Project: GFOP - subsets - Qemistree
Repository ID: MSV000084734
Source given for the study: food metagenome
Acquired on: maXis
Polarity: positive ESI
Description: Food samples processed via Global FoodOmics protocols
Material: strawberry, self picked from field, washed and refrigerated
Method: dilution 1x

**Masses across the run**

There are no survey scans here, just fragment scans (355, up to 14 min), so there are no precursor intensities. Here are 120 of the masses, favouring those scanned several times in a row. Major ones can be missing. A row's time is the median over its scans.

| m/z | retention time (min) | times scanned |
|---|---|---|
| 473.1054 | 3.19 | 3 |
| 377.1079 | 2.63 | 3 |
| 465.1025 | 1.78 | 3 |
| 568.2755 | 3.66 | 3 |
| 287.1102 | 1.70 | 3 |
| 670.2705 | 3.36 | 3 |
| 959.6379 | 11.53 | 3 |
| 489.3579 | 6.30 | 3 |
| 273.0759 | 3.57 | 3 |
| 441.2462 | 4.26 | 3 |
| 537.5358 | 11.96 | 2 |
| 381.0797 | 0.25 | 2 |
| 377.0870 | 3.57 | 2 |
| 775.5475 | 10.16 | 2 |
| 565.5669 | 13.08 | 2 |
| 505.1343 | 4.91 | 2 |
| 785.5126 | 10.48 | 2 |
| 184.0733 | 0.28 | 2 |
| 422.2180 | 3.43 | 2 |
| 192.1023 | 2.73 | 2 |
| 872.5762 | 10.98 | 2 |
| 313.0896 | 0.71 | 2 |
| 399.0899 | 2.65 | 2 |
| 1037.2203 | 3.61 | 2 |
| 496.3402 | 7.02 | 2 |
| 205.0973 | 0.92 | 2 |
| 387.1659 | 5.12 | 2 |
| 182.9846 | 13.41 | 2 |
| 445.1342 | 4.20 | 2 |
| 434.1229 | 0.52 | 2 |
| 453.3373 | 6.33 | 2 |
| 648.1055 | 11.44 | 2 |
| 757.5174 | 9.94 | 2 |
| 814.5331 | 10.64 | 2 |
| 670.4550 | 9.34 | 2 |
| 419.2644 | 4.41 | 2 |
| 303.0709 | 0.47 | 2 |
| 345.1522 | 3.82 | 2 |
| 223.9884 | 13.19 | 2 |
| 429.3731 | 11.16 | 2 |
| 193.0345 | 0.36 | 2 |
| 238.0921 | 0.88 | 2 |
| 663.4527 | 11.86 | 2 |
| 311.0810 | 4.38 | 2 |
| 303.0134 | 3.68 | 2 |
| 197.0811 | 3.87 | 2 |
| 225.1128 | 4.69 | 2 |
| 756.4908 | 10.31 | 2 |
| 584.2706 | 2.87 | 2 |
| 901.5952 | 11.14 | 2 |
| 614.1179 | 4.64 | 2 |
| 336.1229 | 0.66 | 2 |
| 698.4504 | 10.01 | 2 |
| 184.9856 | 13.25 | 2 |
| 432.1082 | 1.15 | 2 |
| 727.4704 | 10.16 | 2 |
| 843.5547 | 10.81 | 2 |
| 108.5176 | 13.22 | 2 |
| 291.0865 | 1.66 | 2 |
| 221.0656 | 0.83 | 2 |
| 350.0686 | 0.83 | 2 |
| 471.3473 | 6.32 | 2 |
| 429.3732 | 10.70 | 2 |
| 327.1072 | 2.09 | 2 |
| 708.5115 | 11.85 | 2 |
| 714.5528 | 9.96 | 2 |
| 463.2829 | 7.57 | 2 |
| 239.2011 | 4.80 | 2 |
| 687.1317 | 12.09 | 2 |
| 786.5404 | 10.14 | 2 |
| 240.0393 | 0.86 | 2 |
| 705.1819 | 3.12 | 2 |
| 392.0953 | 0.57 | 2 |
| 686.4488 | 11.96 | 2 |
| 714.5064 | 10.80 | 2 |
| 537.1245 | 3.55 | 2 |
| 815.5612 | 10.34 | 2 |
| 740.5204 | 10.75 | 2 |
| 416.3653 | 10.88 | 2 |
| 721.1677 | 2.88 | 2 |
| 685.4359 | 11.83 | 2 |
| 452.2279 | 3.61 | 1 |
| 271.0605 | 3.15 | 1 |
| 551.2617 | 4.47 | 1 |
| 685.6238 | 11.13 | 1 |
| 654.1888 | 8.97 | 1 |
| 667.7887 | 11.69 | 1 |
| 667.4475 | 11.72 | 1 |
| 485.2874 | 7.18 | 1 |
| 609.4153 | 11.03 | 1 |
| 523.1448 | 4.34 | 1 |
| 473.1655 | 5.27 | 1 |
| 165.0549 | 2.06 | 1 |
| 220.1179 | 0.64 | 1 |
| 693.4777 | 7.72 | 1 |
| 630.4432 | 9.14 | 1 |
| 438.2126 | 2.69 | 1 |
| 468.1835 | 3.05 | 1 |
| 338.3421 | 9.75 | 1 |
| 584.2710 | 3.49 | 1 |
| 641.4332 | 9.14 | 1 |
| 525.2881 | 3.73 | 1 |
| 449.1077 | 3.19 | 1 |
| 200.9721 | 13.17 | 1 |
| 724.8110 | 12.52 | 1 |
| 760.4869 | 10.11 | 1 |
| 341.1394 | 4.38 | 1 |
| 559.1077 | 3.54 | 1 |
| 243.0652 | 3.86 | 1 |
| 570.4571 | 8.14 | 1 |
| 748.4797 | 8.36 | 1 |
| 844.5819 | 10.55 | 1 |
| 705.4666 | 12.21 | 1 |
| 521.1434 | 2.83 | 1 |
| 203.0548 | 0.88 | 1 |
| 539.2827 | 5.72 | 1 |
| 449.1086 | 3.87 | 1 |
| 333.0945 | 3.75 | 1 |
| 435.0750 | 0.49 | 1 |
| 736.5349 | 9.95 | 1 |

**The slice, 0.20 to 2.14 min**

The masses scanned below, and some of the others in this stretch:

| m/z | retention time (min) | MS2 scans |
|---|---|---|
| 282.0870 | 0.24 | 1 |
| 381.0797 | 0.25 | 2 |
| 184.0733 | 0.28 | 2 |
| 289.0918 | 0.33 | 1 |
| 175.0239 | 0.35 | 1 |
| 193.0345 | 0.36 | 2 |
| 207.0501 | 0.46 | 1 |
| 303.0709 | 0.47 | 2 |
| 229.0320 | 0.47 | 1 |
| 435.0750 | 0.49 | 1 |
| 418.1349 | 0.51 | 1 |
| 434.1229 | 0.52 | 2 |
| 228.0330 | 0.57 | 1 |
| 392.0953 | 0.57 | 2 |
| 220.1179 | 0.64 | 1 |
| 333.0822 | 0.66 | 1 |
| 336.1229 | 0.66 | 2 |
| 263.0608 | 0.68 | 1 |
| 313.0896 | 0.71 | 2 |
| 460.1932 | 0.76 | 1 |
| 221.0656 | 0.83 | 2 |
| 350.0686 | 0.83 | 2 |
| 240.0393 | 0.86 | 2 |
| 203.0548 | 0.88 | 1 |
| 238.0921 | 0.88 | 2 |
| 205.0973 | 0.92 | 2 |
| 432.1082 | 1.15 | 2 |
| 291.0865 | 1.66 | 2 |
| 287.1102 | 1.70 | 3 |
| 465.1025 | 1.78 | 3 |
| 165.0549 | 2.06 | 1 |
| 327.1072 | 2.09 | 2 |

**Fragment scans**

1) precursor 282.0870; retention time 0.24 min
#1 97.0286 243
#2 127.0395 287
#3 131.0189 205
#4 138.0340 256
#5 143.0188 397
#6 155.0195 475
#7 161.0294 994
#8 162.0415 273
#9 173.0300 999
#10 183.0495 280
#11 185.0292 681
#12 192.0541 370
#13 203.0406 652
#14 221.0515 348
Low-mass fragments fit 127.0395 C6H7O3+, 97.0286 C5H5O2+.

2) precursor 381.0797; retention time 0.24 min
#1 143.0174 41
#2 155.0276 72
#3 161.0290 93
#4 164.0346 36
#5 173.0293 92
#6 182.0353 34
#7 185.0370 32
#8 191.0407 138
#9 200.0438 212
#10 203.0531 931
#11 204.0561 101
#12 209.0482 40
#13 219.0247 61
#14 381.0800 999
Ion formula C15H18NaO10+; adduct and structure open. This scan alone may not settle the call. Confidence 0.91.

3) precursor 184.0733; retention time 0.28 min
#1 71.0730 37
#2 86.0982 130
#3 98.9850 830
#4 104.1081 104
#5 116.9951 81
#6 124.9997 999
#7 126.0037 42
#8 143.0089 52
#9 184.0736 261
Ion formula C5H15NO4P+; adduct and structure open. Possibly formed in the source. Confidence 0.96.

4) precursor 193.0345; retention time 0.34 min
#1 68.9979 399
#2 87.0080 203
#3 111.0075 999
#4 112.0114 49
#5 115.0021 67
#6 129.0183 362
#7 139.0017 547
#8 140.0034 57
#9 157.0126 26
Peaks explained: 111.0075 C5H3O3+, 68.9979 C3HO2+. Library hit: Citric acid; C6H8O7; [M+H]+; O=C(O)CC(O)(CC(=O)O)C(=O)O.

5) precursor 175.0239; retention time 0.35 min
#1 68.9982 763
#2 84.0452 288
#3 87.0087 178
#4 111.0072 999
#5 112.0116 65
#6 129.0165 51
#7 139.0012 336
Comes out with scan 4, and the two masses fit one molecule, C6H8O7, as [M+H]+ there and [M+H-H2O]+ here. So this ion is probably C6H7O6+.

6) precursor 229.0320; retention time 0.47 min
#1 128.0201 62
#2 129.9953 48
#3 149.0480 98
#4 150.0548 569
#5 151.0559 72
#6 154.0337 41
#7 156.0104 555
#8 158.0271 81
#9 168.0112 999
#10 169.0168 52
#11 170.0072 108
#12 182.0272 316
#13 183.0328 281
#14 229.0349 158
Ion formula C7H10NaO7+; adduct and structure open. This ion alone may not settle the call. Some main peaks are unassigned, so the spectrum may be mixed.

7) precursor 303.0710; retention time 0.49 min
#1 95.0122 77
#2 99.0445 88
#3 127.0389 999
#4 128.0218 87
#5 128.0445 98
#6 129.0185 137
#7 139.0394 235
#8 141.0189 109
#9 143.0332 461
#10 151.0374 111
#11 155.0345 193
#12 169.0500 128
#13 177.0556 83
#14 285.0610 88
Peaks explained: 169.0500 C8H9O4+, 155.0345 C7H7O4+, 143.0332 C6H7O4+, 139.0394 C7H7O3+, 129.0185 C5H5O4+, 127.0389 C6H7O3+. Likely formula C12H14O9 ([M+H]+, ion C12H15O9+). Confidence 0.94.
Structure candidates for C12H14O9 [M+H]+, most likely first:
- O=C(O)C1OC(Oc2cc(O)cc(O)c2)C(O)C(O)C1O 0.15
- none of these 0.85

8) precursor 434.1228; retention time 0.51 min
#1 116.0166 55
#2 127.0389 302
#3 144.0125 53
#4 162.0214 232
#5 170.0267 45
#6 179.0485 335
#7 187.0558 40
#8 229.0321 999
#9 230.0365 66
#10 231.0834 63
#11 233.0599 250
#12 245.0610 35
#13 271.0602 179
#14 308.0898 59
Fragment formulas: 229.0321 C13H9O2S+, 162.0214 C5H8NO3S+, 127.0389 C6H7O3+. Likely formula C16H23N3O9S ([M+H]+, ion C16H24N3O9S+). Confidence 0.89.

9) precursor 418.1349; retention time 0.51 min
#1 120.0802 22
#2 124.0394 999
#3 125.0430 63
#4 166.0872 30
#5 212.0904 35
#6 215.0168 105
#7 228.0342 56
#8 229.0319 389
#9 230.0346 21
[M+H]+ of C17H23NO11; a weak lead is Cc1ncc(COC2OC(COC(=O)CC(=O)O)C(O)C(O)C2O)c(CO)c1O or something close to it. This scan alone may not settle the call. Confidence 0.70.

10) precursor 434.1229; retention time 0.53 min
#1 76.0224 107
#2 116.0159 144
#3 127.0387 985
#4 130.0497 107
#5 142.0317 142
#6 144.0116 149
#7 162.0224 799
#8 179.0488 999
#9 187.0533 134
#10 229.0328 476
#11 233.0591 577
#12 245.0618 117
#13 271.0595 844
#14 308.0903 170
Assigned product ions: 162.0224 C5H8NO3S+, 127.0387 C6H7O3+. Likely formula C16H23N3O9S ([M+H]+, ion C16H24N3O9S+). Confidence 0.95. Likely class: Carboxylic acids and derivatives.

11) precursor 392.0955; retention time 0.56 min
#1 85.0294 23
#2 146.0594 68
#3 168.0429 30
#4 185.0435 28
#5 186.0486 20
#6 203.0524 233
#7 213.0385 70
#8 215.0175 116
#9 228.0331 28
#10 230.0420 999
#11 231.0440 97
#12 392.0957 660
Assigned product ions: 230.0420 C10H9NNaO4+, 213.0385 C9H9O6+, 203.0524 C6H12NaO6+, 146.0594 C9H8NO+. Likely formula C16H19NO9 ([M+Na]+, ion C16H19NNaO9+). Confidence 0.98.
Structure candidates for C16H19NO9 [M+Na]+, most likely first:
- O=C(O)CC1(OC2OC(CO)C(O)C(O)C2O)C(=O)Nc2ccccc21 0.16
- none of these 0.84

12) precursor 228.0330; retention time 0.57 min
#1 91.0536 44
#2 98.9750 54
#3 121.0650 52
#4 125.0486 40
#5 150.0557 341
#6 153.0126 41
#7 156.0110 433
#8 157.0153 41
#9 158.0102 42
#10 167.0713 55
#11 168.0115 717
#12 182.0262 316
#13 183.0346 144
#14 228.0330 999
Likely formula C9H9NO4S ([M+H]+, ion C9H10NO4S+). Confidence 0.94. Likely class: Benzothiazines.
Structure candidates for C9H9NO4S [M+H]+, most likely first:
- O=C(O)C1CSc2cc(O)c(O)cc2N1 (in silico) 0.18
- O=C(O)C1CSc2c(O)ccc(O)c2N1 (in silico) 0.03
- none of these 0.79

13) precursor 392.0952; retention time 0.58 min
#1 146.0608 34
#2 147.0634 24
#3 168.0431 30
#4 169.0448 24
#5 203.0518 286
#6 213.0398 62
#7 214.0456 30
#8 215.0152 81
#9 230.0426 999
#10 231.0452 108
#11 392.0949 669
Fragment formulas: 230.0426 C10H9NNaO4+, 203.0518 C6H12NaO6+. Likely formula C16H19NO9 ([M+Na]+, ion C16H19NNaO9+). Confidence 0.97.
Structure candidates for C16H19NO9 [M+Na]+, most likely first:
- O=C(O)CC1(OC2OC(CO)C(O)C(O)C2O)C(=O)Nc2ccccc21 0.16
- none of these 0.84

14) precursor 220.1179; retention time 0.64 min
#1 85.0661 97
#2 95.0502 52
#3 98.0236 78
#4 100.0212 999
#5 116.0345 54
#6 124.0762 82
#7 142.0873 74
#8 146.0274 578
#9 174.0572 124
Fragments: 124.0762 C7H10NO+, 98.0236 C4H4NO2+. Ion formula probably C9H18NO5+. Some main peaks are unassigned, so the spectrum may be mixed.

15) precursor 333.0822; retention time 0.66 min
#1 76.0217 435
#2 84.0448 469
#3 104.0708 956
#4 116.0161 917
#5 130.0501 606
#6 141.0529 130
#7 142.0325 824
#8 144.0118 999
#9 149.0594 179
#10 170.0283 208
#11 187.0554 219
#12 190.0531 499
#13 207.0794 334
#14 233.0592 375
Ion formula C13H17O10+; adduct and structure open. This scan alone may not settle the call. Some main peaks are unassigned, so the spectrum may be mixed.

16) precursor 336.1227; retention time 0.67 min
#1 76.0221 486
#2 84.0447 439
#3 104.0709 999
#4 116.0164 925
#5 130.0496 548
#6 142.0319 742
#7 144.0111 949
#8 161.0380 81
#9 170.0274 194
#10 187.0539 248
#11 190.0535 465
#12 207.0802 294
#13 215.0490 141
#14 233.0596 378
Losses from the precursor: C5H7NO3 to 207.0802. Fragment formulas: 144.0111 C5H6NO2S+, 116.0164 C4H6NOS+, 104.0709 C4H10NO2+. Likely Glutathione ethyl ester, CCOC(=O)CNC(=O)C(CS)NC(=O)CCC(N)C(=O)O or a close isomer (C12H21N3O6S, [M+H]+). Confidence 0.78.

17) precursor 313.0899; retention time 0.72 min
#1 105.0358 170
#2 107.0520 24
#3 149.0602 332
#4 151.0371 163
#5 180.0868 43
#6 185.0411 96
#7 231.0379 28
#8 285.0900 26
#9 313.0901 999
Losses from the precursor: C6H10O5 to 151.0371. Likely formula C12H18O8 ([M+Na]+, ion C12H18NaO8+). This scan alone may not settle the call. Confidence 0.90.
Structure candidates for C12H18O8 [M+Na]+, most likely first:
- 2,5-dimethyl-4-hydroxy-3(2H)-furanone beta-glucopyranoside, CC1=C(OC2OC(CO)C(O)C(O)C2O)C(=O)C(C)O1 0.41
- CC1=C(OC2OC(CO)C(O)C(O)C2O)OC(C)C1=O 0.07
- CC1=C(OC2OC(CO)C(O)C(O)C2O)C(=O)OC1C 0.06
- none of these 0.46

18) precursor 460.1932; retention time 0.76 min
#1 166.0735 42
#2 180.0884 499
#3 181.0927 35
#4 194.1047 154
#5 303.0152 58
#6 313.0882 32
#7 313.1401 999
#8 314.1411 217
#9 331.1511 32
Best structure, with high confidence: 5-methyltetrahydrofolic acid, CN1c2c(nc(N)[nH]c2=O)NCC1CNc1ccc(C(=O)NC(CCC(=O)O)C(=O)O)cc1 (C20H25N7O6, [M+H]+). Confidence 0.94.
Structure candidates for C20H25N7O6 [M+H]+, most likely first:
- 5-methyltetrahydrofolic acid, CN1c2c(nc(N)[nH]c2=O)NCC1CNc1ccc(C(=O)NC(CCC(=O)O)C(=O)O)cc1 0.94
- none of these 0.06

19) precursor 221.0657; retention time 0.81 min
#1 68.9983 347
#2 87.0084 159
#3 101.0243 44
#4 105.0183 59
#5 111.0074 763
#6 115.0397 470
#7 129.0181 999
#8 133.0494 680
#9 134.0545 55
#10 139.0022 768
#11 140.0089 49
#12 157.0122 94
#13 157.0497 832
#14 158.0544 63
Fragments: 157.0497 C7H9O4+, 133.0494 C5H9O4+, 129.0181 C5H5O4+, 115.0397 C5H7O3+, 111.0074 C5H3O3+, 87.0084 C3H3O3+. Likely formula C8H12O7 ([M+H]+, ion C8H13O7+). Confidence 0.98.
Structure candidates for C8H12O7 [M+H]+, most likely first:
- 2-(2-ethoxy-2-oxoethyl)-2-hydroxybutanedioic acid, CCOC(=O)CC(O)(CC(=O)O)C(=O)O 0.40
- Citronensauredimethylester, COC(=O)CC(O)(CC(=O)OC)C(=O)O 0.04
- 3-ethoxycarbonyl-3-hydroxypentanedioic acid, CCOC(=O)C(O)(CC(=O)O)CC(=O)O 0.03
- none of these 0.53

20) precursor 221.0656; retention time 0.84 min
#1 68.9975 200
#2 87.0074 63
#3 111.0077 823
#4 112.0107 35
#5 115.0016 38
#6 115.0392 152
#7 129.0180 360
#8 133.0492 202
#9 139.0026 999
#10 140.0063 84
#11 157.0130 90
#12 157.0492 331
Likely formula C8H12O7 ([M+H]+, ion C8H13O7+). Confidence 1.00.
Structure candidates for C8H12O7 [M+H]+, most likely first:
- 2-(2-ethoxy-2-oxoethyl)-2-hydroxybutanedioic acid, CCOC(=O)CC(O)(CC(=O)O)C(=O)O 0.40
- Citronensauredimethylester, COC(=O)CC(O)(CC(=O)OC)C(=O)O 0.04
- 3-ethoxycarbonyl-3-hydroxypentanedioic acid, CCOC(=O)C(O)(CC(=O)O)CC(=O)O 0.03
- none of these 0.53

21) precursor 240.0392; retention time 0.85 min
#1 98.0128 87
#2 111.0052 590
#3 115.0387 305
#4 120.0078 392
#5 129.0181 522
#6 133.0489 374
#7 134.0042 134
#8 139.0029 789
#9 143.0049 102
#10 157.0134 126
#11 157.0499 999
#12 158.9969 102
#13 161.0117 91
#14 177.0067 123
No confident match or formula.

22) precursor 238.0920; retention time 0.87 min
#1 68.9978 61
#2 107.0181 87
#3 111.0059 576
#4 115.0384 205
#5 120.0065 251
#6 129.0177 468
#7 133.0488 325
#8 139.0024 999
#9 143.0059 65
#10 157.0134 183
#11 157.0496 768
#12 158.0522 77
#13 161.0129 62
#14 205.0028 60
Elutes with scan 19, and together they fit one molecule, C8H12O7, as [M+H]+ there and [M+NH4]+ here. The ion is then C8H16NO7+.
Structure candidates for C8H12O7 [M+NH4]+, most likely first:
- 2-(2-ethoxy-2-oxoethyl)-2-hydroxybutanedioic acid, CCOC(=O)CC(O)(CC(=O)O)C(=O)O 0.24
- 3-ethoxycarbonyl-3-hydroxypentanedioic acid, CCOC(=O)C(O)(CC(=O)O)CC(=O)O 0.06
- none of these 0.70

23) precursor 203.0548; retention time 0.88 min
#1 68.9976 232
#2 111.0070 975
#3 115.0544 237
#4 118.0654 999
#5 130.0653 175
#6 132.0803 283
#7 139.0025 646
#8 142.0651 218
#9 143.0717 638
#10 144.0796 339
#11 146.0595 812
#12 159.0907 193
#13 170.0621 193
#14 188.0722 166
Ion formula C8H11O6+; adduct and structure open. This scan alone may not settle the call. Some main peaks are unassigned, so the spectrum may be mixed.

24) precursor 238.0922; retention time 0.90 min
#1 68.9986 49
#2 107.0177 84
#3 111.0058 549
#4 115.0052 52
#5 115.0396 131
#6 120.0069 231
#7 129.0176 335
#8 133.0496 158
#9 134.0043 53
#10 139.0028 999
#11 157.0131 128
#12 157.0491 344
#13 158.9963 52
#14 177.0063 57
Comes out with scan 19, and the two masses fit one molecule, C8H12O7, as [M+H]+ there and [M+NH4]+ here. The ion is then C8H16NO7+.

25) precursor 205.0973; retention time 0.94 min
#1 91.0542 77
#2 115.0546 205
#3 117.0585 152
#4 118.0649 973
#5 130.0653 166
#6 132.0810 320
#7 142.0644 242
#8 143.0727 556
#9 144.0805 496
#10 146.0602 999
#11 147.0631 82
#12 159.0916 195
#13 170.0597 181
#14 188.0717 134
Assigned ions: 146.0602 C9H8NO+, 118.0649 C8H8N+. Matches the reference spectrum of Tryptophan. Formula C11H12N2O2, ion [M+H]+, structure NC(Cc1c[nH]c2ccccc12)C(=O)O.

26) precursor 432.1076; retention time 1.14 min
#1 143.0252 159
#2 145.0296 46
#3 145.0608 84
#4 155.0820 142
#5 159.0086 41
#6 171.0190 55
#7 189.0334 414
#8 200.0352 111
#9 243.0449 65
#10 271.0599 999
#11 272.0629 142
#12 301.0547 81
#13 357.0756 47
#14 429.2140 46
Low-mass fragments fit 155.0820 C7H11N2O2+, 145.0608 C5H9N2O3+.

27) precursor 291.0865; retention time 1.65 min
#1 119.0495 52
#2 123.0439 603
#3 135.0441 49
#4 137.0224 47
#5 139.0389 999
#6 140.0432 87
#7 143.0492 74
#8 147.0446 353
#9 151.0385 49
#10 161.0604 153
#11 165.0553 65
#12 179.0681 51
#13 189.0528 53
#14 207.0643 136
Assigned product ions: 207.0643 C11H11O4+, 161.0604 C10H9O2+, 147.0446 C9H7O2+, 143.0492 C10H7O+, 139.0389 C7H7O3+, 123.0439 C7H7O2+. epicatechin, C15H14O6, [M+H]+, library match (level 2). SMILES Oc1cc(O)c2c(c1)OC(c1ccc(O)c(O)c1)C(O)C2 The spectrum does not separate it from 3`,4,4`,5,7-Pentahydroxyflavan (Oc1cc(O)c2c(c1)OC(c1ccc(O)c(O)c1)CC2O).

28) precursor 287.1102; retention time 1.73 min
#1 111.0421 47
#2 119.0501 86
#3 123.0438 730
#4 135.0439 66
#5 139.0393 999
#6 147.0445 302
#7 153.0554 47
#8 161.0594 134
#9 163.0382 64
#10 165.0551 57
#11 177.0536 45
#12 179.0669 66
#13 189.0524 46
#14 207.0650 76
Low-mass fragments fit 123.0438 C7H7O2+. Formula candidates: C11H20NaO7+ 0.41.

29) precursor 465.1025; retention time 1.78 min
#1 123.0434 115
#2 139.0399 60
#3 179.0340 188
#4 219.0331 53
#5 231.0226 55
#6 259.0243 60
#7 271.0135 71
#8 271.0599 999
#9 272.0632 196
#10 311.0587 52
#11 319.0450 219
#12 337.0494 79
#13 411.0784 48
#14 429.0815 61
Fragments: 319.0450 C15H11O8+, 271.0599 C15H11O5+, 179.0340 C9H7O4+, 123.0434 C7H7O2+. Ion formula C21H21O12+; adduct and structure open. Confidence 0.99.

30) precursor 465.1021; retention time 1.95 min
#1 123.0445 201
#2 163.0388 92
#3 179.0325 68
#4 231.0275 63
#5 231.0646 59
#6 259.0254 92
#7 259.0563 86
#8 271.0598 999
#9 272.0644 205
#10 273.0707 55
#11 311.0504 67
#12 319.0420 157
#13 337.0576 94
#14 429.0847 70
Ion formula C21H21O12+; adduct and structure open. This scan alone may not settle the call. Confidence 0.98.

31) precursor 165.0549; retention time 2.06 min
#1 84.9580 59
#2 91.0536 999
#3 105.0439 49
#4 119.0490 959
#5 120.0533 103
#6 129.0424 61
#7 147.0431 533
Peaks explained: 119.0490 C8H7O+, 91.0536 C7H7+. Ion formula C9H9O3+; adduct and structure open. Confidence 1.00. Likely class: Cinnamic acids and derivatives.

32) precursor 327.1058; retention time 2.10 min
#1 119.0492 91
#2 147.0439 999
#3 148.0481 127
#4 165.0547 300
Assigned product ions: 165.0547 C9H9O3+, 147.0439 C9H7O2+, 119.0492 C8H7O+. Likely Coumaroyl Hexoside, O=C(C=Cc1ccc(O)cc1)OC1OC(CO)C(O)C(O)C1O or a close isomer (C15H18O8, [M+H]+). Confidence 0.80. Likely class: Cinnamic acids and derivatives.
Structure candidates for C15H18O8 [M+H]+, most likely first:
- Coumaroyl Hexoside, O=C(C=Cc1ccc(O)cc1)OC1OC(CO)C(O)C(O)C1O 0.22
- O=C(O)C=Cc1ccc(OC2OC(CO)C(O)C(O)C2O)cc1 0.07
- O=C(C=Cc1ccccc1O)OC1OC(CO)C(O)C(O)C1O 0.04
- O=C(C=Cc1ccc(O)cc1)OCC1OC(O)C(O)C(O)C1O 0.03
- O=c1ccc2c(o1)CC(OC1OC(CO)C(O)C(O)C1O)C=C2 0.03
- none of these 0.61

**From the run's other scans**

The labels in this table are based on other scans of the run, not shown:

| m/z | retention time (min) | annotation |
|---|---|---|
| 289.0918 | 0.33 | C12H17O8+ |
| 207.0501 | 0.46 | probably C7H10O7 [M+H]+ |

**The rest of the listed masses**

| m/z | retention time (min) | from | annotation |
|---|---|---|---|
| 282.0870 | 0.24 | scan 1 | unlabelled |
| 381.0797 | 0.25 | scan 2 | probably C15H18NaO10+ |
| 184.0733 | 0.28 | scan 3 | probably C5H15NO4P+ |
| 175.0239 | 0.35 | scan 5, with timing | probably [M+H-H2O]+ of the molecule that gives 193.0345 (putatively Citric acid) |
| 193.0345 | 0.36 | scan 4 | putatively Citric acid, C6H8O7 [M+H]+ |
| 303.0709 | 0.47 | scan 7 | probably C12H14O9 [M+H]+ |
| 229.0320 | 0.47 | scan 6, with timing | probably [M+Na]+ of the molecule that gives 207.0501 (C7H10O7) |
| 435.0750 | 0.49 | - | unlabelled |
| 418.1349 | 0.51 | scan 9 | tentatively Cc1ncc(COC2OC(COC(=O)CC(=O)O)C(O)C(O)C2O)c(CO)c1O or an isomer, C17H23NO11 [M+H]+ |
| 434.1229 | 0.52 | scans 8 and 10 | probably C16H23N3O9S [M+H]+ |
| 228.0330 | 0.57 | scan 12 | probably C9H9NO4S [M+H]+ |
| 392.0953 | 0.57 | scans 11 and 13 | probably C16H19NO9 [M+Na]+ |
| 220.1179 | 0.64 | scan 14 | tentatively C9H18NO5+ (the spectrum may be mixed) |
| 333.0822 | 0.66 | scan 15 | probably C13H17O10+ (the spectrum may be mixed) |
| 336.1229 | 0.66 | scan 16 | likely Glutathione ethyl ester or an isomer, C12H21N3O6S [M+H]+ |
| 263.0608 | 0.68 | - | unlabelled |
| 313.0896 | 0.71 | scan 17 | probably C12H18O8 [M+Na]+ |
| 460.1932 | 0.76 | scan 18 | 5-methyltetrahydrofolic acid, C20H25N7O6 [M+H]+ |
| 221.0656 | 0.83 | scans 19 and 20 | probably C8H12O7 [M+H]+ |
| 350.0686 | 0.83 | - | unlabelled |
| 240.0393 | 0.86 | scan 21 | unlabelled |
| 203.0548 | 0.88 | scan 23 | probably C8H11O6+ (the spectrum may be mixed) |
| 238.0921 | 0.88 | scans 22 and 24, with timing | probably [M+NH4]+ of the molecule that gives 221.0656 (C8H12O7) |
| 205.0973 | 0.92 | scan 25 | putatively Tryptophan, C11H12N2O2 [M+H]+ |
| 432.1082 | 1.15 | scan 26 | unlabelled |
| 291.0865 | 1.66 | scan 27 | putatively epicatechin or an isomer, C15H14O6 [M+H]+ |
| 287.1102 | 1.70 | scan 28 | unlabelled |
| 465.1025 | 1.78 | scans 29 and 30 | C21H21O12+ |
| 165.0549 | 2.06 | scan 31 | C9H9O3+ |
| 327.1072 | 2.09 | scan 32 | likely Coumaroyl Hexoside or an isomer, C15H18O8 [M+H]+ |

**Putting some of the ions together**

- At 0.36 min, 2 masses probably come from one molecule, putatively Citric acid (C6H8O7): 193.0345 [M+H]+ and 175.0239 [M+H-H2O]+.
- At 0.46 min, 2 masses probably come from one molecule, C7H10O7: 207.0501 [M+H]+ and 229.0320 [M+Na]+.
- At 0.83 min, 2 masses probably come from one molecule, C8H12O7: 221.0656 [M+H]+ and 238.0921 [M+NH4]+.